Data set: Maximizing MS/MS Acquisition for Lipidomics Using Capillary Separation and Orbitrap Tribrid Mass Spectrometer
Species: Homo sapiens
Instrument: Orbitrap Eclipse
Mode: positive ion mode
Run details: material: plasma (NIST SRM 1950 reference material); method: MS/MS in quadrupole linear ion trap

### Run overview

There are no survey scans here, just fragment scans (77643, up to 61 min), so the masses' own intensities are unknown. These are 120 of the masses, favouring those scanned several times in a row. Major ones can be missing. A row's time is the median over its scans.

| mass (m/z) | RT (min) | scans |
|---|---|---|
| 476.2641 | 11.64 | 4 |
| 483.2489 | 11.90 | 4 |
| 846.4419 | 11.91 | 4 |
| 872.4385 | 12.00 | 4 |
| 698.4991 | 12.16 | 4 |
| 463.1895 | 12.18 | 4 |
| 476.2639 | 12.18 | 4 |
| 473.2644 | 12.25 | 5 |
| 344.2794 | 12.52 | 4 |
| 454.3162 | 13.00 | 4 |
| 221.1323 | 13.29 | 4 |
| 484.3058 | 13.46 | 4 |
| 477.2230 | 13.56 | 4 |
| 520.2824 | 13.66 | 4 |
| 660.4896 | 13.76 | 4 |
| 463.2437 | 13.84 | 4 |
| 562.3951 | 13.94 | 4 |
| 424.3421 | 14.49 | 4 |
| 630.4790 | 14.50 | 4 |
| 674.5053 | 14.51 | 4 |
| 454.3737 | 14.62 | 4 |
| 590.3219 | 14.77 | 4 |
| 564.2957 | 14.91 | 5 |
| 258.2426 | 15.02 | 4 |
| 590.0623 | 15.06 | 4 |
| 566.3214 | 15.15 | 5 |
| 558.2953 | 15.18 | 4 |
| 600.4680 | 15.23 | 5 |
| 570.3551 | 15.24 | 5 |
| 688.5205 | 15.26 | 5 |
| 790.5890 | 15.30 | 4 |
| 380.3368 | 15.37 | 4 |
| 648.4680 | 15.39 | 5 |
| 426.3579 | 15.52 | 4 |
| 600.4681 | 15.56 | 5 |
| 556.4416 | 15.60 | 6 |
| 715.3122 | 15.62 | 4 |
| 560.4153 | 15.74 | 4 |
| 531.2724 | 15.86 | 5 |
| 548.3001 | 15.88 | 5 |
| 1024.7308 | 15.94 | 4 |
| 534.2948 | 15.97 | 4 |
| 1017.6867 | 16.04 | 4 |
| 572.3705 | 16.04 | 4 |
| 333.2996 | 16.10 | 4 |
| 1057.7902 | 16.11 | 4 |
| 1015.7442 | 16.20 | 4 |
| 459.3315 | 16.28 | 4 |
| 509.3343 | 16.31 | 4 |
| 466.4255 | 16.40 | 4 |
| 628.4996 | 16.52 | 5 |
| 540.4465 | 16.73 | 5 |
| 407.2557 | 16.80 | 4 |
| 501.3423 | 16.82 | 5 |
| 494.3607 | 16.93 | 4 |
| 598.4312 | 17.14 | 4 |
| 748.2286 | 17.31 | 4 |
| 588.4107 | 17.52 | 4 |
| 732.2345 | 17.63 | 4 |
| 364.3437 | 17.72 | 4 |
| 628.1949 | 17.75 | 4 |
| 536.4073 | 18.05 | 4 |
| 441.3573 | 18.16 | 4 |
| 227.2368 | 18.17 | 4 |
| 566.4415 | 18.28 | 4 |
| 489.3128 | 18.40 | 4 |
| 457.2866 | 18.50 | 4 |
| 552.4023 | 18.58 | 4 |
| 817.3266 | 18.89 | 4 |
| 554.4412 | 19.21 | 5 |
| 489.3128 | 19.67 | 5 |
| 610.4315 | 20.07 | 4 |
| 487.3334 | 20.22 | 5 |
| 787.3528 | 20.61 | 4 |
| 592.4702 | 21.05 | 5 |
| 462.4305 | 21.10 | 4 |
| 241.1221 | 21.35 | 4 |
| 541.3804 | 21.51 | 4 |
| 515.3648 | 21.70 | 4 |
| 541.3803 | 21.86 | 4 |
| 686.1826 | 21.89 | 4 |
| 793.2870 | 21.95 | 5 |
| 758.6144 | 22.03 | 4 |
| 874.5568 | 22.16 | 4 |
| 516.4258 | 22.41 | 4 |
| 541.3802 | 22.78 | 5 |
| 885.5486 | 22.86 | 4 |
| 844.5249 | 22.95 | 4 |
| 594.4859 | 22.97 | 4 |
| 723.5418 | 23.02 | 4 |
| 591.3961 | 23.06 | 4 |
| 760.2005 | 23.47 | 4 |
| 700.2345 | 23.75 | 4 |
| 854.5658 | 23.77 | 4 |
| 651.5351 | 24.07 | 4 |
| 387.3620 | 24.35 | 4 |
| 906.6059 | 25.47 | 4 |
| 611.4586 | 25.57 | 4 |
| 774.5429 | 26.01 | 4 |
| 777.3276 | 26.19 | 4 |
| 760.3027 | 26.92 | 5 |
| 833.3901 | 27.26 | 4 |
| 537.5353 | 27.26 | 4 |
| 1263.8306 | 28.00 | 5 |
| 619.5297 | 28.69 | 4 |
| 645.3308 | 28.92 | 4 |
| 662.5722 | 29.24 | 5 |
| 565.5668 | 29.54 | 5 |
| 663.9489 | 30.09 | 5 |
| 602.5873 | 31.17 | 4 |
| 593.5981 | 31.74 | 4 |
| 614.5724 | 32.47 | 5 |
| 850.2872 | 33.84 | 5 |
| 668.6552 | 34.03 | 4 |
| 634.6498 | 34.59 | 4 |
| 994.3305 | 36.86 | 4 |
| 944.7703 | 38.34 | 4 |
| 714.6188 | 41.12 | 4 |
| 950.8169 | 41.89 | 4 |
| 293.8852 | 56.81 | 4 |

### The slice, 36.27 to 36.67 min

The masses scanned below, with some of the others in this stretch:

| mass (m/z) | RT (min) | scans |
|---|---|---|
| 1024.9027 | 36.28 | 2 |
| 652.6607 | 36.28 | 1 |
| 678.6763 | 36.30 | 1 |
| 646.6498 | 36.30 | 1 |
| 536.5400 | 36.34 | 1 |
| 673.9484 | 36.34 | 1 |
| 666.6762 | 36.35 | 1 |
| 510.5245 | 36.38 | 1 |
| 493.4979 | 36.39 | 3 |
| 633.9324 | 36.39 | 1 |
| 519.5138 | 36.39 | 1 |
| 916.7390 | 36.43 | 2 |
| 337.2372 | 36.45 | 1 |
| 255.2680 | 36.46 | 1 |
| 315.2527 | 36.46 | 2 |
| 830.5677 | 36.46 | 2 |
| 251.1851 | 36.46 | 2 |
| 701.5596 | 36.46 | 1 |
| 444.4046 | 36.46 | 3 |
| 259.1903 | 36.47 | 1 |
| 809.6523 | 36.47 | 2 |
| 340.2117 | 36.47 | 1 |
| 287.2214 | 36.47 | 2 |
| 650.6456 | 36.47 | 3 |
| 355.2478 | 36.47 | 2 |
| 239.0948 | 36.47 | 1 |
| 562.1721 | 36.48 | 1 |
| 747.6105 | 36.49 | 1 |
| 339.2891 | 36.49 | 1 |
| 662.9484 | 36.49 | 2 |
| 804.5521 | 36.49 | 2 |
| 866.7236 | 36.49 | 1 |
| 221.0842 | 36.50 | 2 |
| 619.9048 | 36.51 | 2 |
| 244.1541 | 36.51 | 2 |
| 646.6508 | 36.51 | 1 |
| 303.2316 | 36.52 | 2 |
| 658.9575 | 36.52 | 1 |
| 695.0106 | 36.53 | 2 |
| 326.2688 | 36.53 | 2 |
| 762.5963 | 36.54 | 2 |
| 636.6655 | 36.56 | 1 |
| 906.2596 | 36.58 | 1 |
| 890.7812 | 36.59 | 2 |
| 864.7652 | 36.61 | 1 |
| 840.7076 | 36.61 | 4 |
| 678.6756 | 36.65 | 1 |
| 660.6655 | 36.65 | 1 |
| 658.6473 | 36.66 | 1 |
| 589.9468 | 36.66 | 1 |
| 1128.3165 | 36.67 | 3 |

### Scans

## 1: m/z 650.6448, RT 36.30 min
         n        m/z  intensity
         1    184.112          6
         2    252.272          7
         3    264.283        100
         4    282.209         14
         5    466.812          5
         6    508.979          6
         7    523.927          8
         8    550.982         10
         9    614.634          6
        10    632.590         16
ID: Ion formula C42H84NO3+; adduct and structure open. A better scan would help confirm this.

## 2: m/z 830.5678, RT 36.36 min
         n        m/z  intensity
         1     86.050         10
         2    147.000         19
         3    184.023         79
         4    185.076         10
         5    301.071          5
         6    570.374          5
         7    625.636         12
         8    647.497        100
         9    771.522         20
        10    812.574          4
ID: Ion formula probably C46H82NNaO8P+.
Assigned peaks:
  m/z 184.023 C7H6NO5+

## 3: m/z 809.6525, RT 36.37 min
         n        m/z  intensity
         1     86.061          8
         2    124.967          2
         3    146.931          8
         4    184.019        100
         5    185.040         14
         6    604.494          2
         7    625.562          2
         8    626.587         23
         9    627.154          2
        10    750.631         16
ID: Ion formula probably C47H90N2O6P+. A better scan would help confirm this.

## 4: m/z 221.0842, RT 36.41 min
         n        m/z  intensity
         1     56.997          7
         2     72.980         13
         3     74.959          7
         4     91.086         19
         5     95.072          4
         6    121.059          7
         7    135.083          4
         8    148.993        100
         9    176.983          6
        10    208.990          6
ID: No annotation.

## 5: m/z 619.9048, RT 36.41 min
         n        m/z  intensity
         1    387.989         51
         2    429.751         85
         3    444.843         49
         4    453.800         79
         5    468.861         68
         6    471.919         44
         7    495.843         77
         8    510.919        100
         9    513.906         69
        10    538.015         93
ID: Likely inorganic or metal-containing ion.

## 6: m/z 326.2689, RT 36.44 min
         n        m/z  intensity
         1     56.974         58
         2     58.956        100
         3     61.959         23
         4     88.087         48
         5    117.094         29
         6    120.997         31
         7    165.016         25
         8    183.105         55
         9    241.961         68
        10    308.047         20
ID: Ion formula probably C19H36NO3+. Much of the strong signal is not assigned to this ion.

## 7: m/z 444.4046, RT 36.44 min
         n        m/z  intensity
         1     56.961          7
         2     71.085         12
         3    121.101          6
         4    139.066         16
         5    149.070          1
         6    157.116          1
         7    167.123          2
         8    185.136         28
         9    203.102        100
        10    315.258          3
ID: Ion formula probably C26H54NO4+. A better scan would help confirm this. Much of the strong signal is not assigned to this ion.

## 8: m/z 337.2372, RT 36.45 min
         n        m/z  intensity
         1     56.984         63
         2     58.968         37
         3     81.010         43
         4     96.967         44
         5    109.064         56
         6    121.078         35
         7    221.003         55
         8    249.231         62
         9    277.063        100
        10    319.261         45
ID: Ion formula probably C20H33O4+. Much of the strong signal is not assigned to this ion.

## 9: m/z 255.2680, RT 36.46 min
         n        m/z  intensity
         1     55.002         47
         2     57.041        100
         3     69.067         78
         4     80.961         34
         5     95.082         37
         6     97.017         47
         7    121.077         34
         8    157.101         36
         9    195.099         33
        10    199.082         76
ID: Unassigned.

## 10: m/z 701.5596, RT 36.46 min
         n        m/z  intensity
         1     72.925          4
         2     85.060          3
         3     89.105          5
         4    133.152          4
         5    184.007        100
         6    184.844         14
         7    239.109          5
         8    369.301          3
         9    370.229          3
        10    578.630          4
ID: Ion formula probably C39H78N2O6P+.

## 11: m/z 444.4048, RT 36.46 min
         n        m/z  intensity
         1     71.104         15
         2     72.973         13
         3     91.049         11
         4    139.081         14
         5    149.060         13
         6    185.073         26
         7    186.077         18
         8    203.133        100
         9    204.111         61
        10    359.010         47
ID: Ion formula probably C26H54NO4+. Much of the strong signal is not assigned to this ion.

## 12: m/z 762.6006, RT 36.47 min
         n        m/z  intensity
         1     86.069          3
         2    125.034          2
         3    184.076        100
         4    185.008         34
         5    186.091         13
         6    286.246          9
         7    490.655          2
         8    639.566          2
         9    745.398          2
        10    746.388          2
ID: Likely the lipid PC 34:0 (C42H84NO8P, [M+H]+).
Assigned peaks:
  m/z 184.076 C12H10NO+
  m/z 186.091 C12H12NO+

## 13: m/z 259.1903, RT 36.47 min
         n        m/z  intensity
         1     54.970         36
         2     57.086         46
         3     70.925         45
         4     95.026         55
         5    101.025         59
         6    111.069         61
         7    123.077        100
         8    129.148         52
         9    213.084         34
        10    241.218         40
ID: Not annotated.

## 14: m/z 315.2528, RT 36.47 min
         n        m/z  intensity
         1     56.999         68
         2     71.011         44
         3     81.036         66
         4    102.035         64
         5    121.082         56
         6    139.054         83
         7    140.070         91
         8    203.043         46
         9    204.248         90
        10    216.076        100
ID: Ion formula C18H35O4+; adduct and structure open. A better scan would help confirm this. Much of the strong signal is not assigned to this ion.

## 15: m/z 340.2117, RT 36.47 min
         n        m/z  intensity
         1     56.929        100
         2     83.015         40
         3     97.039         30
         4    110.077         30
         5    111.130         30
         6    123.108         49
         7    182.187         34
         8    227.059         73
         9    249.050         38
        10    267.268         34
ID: Unassigned.

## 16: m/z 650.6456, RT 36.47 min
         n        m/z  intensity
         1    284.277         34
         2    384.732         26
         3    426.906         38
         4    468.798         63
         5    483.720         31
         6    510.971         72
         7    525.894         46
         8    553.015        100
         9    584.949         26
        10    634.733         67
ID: Ion formula C42H84NO3+; adduct and structure open. A better scan would help confirm this. Much of the strong signal is not assigned to this ion.

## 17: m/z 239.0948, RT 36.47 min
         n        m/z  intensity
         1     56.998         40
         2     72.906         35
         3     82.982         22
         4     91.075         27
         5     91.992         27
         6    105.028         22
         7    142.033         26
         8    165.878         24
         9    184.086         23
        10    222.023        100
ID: Not annotated.

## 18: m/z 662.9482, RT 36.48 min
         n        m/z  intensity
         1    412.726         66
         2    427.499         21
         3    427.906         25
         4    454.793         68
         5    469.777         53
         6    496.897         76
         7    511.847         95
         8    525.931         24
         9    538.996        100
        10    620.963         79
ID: Likely inorganic or metal-containing ion.

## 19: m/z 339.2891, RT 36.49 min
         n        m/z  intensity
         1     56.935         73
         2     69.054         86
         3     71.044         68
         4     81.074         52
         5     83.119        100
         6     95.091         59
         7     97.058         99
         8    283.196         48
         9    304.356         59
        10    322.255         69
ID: Ion formula probably C21H39O3+. May be an in-source fragment. Much of the strong signal is not assigned to this ion.

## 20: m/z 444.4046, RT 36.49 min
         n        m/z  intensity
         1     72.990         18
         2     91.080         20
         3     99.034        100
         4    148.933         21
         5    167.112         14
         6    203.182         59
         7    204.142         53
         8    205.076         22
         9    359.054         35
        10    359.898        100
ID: Ion formula probably C26H54NO4+. Much of the strong signal is not assigned to this ion.

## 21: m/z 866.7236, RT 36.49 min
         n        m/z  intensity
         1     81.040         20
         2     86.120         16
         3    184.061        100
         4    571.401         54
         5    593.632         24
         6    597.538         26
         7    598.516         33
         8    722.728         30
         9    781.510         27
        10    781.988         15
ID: Ion formula probably C55H96NO6+.

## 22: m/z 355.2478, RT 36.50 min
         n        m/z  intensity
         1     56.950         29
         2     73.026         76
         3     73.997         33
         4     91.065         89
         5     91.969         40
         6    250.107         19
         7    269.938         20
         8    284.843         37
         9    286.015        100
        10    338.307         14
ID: Likely siloxane background ion. A better scan would help confirm this.

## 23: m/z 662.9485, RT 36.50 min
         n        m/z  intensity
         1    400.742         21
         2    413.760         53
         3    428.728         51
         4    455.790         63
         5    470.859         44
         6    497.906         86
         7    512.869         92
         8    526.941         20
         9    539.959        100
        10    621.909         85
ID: Likely inorganic or metal-containing ion.

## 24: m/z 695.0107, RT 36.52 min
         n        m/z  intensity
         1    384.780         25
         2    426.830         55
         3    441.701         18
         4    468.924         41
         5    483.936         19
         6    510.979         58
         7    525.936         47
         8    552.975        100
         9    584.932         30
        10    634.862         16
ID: Likely inorganic or metal-containing ion.

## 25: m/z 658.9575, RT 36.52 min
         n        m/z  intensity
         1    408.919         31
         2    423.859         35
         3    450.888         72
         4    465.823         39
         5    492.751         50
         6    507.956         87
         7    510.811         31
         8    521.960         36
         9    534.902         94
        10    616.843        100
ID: Likely inorganic or metal-containing ion.

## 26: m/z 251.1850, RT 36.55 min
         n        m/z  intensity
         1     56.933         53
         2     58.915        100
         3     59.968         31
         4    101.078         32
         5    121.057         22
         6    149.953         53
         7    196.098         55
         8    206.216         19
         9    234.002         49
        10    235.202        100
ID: No annotation.

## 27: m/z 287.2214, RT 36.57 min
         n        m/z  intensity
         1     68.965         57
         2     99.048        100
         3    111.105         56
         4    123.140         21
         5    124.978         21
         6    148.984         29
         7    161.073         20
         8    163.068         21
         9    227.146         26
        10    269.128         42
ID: Ion formula probably C16H31O4+. A better scan would help confirm this. Much of the strong signal is not assigned to this ion.

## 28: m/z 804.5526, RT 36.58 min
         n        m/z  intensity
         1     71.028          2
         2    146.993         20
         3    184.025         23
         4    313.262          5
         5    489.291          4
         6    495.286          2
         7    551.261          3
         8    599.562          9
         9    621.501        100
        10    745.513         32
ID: Ion C44H80NNaO8P+, likely [M+Na]+ of C44H80NO8P; structure open. Class: Glycerophospholipids. A better scan would help confirm this.

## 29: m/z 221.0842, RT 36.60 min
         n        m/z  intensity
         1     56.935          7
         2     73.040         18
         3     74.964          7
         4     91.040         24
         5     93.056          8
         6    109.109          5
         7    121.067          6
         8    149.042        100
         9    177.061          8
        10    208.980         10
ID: Candidate ion formulas, none certain: C9H17O4S+ 0.08.

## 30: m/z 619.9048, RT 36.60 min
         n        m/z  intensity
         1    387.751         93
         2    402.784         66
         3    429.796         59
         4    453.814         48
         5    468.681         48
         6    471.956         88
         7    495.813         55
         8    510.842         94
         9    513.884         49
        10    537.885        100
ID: Likely inorganic or metal-containing ion.

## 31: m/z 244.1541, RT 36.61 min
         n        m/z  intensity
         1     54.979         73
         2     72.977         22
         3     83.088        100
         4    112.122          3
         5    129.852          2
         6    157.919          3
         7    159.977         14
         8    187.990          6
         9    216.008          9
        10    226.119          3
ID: Ion formula probably C12H22NO4+. Much of the strong signal is not assigned to this ion.

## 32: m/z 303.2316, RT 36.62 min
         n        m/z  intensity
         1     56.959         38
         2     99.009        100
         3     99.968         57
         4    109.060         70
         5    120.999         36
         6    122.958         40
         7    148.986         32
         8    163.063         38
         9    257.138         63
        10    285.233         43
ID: Ion formula probably C20H31O2+. Much of the strong signal is not assigned to this ion.

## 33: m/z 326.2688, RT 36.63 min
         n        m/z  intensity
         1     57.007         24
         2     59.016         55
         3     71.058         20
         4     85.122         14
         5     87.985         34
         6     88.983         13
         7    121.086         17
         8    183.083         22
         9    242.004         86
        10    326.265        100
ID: Not annotated.

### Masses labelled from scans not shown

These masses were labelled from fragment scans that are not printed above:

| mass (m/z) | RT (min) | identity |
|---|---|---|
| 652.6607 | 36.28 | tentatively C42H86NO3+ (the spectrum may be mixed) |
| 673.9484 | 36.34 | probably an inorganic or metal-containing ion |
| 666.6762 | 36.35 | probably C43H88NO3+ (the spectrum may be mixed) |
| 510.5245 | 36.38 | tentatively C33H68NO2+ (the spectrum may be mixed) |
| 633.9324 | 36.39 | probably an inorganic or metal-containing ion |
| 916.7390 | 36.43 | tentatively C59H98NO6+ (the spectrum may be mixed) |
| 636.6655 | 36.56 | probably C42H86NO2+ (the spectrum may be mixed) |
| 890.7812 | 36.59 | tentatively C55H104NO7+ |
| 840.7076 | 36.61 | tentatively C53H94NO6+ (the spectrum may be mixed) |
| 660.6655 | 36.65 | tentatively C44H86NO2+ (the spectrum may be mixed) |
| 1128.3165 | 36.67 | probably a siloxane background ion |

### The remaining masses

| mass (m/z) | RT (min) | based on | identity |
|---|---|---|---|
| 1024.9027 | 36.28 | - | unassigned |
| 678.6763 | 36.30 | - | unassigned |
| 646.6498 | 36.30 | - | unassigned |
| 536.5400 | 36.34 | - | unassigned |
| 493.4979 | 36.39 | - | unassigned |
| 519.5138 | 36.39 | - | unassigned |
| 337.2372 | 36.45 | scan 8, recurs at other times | tentatively C20H33O4+ (the spectrum may be mixed) (perhaps background, or a peak's tail) |
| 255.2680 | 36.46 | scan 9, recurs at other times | unassigned (perhaps background, or a peak's tail) |
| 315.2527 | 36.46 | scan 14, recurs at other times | probably C18H35O4+ (the spectrum may be mixed) (perhaps background, or a peak's tail) |
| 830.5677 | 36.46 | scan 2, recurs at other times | tentatively C46H82NNaO8P+ (perhaps background, or a peak's tail) |
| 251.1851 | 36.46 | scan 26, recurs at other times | unassigned (perhaps background, or a peak's tail) |
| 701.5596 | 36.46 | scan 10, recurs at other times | tentatively C39H78N2O6P+ (perhaps background, or a peak's tail) |
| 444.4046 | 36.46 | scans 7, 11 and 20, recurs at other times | tentatively C26H54NO4+ (the spectrum may be mixed) (perhaps background, or a peak's tail) |
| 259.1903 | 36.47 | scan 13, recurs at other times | unassigned (perhaps background, or a peak's tail) |
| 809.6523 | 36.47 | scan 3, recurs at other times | tentatively C47H90N2O6P+ (perhaps background, or a peak's tail) |
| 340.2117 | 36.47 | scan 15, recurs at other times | unassigned (perhaps background, or a peak's tail) |
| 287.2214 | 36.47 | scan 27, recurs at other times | tentatively C16H31O4+ (the spectrum may be mixed) (perhaps background, or a peak's tail) |
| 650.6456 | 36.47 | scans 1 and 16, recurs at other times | probably C42H84NO3+ (perhaps background, or a peak's tail) |
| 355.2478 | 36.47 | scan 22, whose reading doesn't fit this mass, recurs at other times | unassigned (perhaps background, or a peak's tail) |
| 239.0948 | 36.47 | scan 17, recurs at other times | unassigned (perhaps background, or a peak's tail) |
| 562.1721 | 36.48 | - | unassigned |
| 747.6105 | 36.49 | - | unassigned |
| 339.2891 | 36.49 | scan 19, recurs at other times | tentatively C21H39O3+ (the spectrum may be mixed) (perhaps background, or a peak's tail) |
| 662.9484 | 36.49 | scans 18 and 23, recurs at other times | probably an inorganic or metal-containing ion (perhaps background, or a peak's tail) |
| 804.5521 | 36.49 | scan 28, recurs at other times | probably C44H80NO8P [M+Na]+ (perhaps background, or a peak's tail) |
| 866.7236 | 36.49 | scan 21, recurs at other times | tentatively C55H96NO6+ (perhaps background, or a peak's tail) |
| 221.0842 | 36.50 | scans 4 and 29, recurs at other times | unassigned (perhaps background, or a peak's tail) |
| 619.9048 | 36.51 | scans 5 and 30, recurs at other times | probably an inorganic or metal-containing ion (perhaps background, or a peak's tail) |
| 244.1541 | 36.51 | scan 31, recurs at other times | tentatively C12H22NO4+ (the spectrum may be mixed) (perhaps background, or a peak's tail) |
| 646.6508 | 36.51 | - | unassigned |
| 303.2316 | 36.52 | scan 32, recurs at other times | tentatively C20H31O2+ (the spectrum may be mixed) (perhaps background, or a peak's tail) |
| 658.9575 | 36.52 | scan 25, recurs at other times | probably an inorganic or metal-containing ion (perhaps background, or a peak's tail) |
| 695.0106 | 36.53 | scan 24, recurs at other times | probably an inorganic or metal-containing ion (perhaps background, or a peak's tail) |
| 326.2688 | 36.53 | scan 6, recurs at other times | tentatively C19H36NO3+ (the spectrum may be mixed) (perhaps background, or a peak's tail) |
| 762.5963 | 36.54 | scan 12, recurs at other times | likely PC 34:0, C42H84NO8P [M+H]+ (perhaps background, or a peak's tail) |
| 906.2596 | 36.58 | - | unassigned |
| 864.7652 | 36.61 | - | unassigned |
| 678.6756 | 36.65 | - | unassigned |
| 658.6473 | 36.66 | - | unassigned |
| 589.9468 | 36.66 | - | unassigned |